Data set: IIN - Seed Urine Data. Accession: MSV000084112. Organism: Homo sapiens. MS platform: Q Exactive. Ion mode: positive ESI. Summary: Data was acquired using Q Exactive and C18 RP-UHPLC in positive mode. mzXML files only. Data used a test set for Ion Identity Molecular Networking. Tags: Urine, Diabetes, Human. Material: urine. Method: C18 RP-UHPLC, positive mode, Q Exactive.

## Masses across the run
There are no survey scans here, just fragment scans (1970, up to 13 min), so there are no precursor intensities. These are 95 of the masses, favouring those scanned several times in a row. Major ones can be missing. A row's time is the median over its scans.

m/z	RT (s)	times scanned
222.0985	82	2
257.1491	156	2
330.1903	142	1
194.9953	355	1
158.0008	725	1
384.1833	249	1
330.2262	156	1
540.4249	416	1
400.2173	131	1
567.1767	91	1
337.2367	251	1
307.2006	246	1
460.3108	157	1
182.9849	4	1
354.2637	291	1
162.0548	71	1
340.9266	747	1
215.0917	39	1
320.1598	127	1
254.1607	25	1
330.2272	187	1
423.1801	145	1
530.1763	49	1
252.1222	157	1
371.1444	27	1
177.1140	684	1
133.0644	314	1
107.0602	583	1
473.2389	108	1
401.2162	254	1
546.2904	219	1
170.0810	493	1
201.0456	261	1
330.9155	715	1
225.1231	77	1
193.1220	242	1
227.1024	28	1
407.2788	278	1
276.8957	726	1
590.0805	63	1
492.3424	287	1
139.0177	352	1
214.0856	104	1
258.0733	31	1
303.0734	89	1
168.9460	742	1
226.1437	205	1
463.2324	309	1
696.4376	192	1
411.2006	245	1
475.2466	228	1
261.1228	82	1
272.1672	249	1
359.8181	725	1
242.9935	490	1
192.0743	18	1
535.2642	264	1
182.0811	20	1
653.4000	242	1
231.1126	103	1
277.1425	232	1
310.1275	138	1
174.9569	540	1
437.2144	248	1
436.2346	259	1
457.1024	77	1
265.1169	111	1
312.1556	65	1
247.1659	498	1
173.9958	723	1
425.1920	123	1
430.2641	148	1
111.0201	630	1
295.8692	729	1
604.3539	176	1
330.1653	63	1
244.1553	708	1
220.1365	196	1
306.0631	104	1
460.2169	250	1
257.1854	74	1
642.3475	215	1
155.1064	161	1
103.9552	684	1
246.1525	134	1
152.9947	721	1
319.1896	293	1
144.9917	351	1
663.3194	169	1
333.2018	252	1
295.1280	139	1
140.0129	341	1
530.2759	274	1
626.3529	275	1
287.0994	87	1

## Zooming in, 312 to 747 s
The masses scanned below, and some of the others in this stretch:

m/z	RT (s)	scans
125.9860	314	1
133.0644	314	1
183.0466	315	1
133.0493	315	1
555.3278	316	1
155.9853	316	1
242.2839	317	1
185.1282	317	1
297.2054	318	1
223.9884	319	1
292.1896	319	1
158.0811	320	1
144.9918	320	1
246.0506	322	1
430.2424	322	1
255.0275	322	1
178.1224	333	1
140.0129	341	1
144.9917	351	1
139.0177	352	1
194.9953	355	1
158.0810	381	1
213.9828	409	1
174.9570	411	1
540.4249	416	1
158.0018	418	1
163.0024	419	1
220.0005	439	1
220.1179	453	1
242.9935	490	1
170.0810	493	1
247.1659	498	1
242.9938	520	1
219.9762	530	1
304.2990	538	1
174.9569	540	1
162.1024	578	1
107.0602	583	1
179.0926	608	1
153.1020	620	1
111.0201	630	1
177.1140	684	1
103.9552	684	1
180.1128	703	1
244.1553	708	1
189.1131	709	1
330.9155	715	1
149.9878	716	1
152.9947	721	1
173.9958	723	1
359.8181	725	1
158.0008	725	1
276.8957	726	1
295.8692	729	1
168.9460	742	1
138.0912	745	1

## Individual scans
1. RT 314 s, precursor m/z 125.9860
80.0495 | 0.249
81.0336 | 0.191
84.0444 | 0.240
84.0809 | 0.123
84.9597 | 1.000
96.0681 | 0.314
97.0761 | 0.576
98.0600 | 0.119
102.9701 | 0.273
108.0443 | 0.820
No annotation.

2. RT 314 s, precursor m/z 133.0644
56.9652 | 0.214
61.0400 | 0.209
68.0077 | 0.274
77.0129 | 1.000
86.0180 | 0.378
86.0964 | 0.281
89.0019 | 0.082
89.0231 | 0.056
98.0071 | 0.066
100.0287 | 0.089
Fragments with one fitting formula: 86.0964 C5H12N+.

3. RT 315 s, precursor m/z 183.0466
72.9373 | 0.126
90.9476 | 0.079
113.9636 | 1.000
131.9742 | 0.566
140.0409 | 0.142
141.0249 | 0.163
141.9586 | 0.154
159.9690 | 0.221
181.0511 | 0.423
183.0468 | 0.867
Likely iron adduct ion: FeC8H15O+. Estimated probability 0.73.

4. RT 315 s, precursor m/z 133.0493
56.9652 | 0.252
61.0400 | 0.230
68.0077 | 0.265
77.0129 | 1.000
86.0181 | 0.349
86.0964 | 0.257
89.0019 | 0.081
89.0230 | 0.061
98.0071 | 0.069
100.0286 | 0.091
Fragments with one fitting formula: 89.0230 C3H5O3+.

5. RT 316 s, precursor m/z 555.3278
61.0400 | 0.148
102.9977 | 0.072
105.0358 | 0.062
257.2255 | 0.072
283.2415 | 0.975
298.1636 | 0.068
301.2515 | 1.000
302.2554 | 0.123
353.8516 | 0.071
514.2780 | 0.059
Ion C28H47N2O9+, likely [M+NH4]+ of C28H43NO9; structure open. Estimated probability 0.71.
Peak formulas, by exact mass:
257.2255 C19H29+
283.2415 C21H31+
298.1636 C15H24NO5+
301.2515 C21H33O+
Possible structures for C28H43NO9 [M+NH4]+ (probability):
13% CC(=O)C1CCC2C3CCC4CC(OC(=O)NC5OC(C(=O)O)C(O)C(O)C5O)CCC4(C)C3CCC12C (in silico)
87% something else

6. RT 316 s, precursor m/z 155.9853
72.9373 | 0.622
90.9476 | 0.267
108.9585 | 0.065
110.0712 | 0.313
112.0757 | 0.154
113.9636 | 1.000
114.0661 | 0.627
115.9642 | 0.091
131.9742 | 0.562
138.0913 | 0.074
Likely iron adduct ion: FeC3H6N3O+. Estimated probability 0.97.

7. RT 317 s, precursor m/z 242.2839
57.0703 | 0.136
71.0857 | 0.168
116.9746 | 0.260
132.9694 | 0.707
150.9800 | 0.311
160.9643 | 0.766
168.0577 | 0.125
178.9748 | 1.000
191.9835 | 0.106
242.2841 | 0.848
The ion is C16H36N+. Much of the strong signal is not assigned to this ion.

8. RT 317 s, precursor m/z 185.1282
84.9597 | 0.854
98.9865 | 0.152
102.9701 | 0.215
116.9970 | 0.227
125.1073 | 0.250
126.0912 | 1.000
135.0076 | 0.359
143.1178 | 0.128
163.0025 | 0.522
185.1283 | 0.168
Ion C9H17N2O2+, likely [M+H]+ of C9H16N2O2; structure open. Much of the strong signal is not assigned to this ion.

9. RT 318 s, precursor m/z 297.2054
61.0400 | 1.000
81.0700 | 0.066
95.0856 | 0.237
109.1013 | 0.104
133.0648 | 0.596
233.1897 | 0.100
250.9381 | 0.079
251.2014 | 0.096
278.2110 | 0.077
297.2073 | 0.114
Best ion formula, uncertain: C17H29O4+. This scan alone may not settle the call.

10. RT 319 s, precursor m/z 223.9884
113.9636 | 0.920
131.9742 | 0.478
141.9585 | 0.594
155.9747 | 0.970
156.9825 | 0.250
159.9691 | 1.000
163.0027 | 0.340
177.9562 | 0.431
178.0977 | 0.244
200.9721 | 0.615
Likely inorganic or metal-containing ion. Estimated probability 0.80.

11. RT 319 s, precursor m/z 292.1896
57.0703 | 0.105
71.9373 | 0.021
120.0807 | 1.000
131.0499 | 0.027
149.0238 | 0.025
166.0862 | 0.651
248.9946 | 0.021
[M+H]+ of C17H25NO3, probably Phe-C8:0, CCCCCCCC(=O)NC(Cc1ccccc1)C(=O)O. Estimated probability 0.72.
Peak formulas, by exact mass:
57.0703 C4H9+ (piece *CCCC)
120.0807 C8H10N+ phenylalanine immonium
166.0862 C9H12NO2+ (piece *NC(Cc1ccccc1)C(=O)O)
Possible structures for C17H25NO3 [M+H]+ (probability):
72% Phe-C8:0, CCCCCCCC(=O)NC(Cc1ccccc1)C(=O)O
28% something else

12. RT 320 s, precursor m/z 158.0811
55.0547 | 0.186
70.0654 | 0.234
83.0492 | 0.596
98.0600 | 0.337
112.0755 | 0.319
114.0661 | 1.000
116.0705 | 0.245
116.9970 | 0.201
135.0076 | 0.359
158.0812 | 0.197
The ion is C7H12NO3+. Possibly formed in the source.

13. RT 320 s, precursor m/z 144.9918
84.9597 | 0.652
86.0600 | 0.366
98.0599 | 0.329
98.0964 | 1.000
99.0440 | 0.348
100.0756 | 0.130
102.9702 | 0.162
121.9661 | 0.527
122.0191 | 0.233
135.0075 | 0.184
No confident match or formula.

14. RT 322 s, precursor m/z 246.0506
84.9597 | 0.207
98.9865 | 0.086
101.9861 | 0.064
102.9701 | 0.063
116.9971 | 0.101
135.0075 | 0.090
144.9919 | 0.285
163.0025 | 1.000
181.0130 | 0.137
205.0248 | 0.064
Tentative formulas, best first: C11H8N3O4+, score 0.14.

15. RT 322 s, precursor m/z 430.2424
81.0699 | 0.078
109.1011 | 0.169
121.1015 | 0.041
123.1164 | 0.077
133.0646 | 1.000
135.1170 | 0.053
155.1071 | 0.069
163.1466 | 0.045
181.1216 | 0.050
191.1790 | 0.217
Ion C21H36NO8+, likely [M+NH4]+ of C21H32O8; structure open. Estimated probability 0.86.
Peak formulas, by exact mass:
81.0699 C6H9+
109.1011 C8H13+
121.1015 C9H13+
123.1164 C9H15+
133.0646 C9H9O+
135.1170 C10H15+
155.1071 C9H15O2+
181.1216 C11H17O2+
191.1790 C14H23+
Possible structures for C21H32O8 [M+NH4]+ (probability):
16% CC(C)=CCCC(C)=CCCC(C)=CC(=O)OC1OC(C(=O)O)C(O)C(O)C1O (in silico)
84% something else

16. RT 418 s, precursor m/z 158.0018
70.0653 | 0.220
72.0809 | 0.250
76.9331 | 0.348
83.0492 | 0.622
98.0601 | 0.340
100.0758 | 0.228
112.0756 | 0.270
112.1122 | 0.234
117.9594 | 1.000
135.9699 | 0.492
No annotation.

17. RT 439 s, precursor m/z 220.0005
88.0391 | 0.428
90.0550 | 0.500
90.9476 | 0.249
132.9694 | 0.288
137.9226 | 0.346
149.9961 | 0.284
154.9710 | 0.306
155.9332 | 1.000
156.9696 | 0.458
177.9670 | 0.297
Fragments with one fitting formula: 88.0391 C3H6NO2+.

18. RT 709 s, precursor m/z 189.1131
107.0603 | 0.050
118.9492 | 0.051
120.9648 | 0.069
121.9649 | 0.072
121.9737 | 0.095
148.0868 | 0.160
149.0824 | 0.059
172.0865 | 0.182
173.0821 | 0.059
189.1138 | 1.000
The ion is C10H13N4+. This scan alone may not settle the call. Estimated probability 0.97.
Peak formulas, by exact mass:
107.0603 C6H7N2+ loss of C4H6N2
148.0868 C8H10N3+ loss of C2H3N
149.0824 C7H9N4+ loss of C3H4
172.0865 C10H10N3+ loss of NH3
173.0821 C9H9N4+ loss of CH4
189.1138 precursor

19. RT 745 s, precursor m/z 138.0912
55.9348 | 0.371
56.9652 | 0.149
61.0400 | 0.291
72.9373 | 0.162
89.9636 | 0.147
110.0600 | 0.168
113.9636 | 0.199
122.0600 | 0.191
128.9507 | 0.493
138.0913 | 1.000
Best ion formula, uncertain: C8H12NO+. Much of the strong signal is not assigned to this ion.

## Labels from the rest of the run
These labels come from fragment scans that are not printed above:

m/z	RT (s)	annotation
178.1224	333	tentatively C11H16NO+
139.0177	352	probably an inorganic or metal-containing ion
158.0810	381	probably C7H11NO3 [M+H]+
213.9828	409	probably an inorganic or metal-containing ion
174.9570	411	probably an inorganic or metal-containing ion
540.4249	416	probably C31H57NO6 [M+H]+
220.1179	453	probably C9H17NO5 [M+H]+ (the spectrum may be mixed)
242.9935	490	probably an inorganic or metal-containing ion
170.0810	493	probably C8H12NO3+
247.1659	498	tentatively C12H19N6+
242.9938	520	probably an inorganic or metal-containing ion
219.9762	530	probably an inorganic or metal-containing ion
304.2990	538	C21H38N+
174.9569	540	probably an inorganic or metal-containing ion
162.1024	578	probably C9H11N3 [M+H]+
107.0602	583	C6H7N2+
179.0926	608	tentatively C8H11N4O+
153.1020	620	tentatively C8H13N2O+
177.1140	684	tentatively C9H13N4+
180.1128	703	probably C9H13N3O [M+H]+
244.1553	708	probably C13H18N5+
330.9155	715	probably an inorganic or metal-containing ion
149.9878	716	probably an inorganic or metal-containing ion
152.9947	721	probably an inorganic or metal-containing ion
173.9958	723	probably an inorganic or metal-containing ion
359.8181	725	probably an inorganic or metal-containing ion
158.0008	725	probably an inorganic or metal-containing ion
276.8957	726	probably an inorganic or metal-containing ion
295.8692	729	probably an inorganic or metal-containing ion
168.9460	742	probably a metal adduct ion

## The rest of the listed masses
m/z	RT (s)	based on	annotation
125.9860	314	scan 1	unknown
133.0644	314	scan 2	unknown
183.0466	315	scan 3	probably an iron adduct ion
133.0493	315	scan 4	unknown
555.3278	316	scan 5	probably C28H43NO9 [M+NH4]+
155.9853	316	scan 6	probably an iron adduct ion
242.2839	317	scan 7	probably C16H36N+ (the spectrum may be mixed)
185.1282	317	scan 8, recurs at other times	probably C9H16N2O2 [M+H]+ (the spectrum may be mixed) (perhaps background, or a peak's tail)
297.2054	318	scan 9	tentatively C17H29O4+
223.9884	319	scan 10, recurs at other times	probably an inorganic or metal-containing ion (perhaps background, or a peak's tail)
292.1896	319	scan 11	likely Phe-C8:0, C17H25NO3 [M+H]+
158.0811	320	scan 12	probably C7H12NO3+
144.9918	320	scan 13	unknown
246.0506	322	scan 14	unknown
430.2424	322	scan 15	probably C21H32O8 [M+NH4]+
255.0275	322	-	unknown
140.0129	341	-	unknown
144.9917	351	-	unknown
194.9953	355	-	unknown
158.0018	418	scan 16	unknown
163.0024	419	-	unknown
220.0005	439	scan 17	unknown
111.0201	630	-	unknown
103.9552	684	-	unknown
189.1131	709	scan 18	probably C10H13N4+
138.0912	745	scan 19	tentatively C8H12NO+ (the spectrum may be mixed)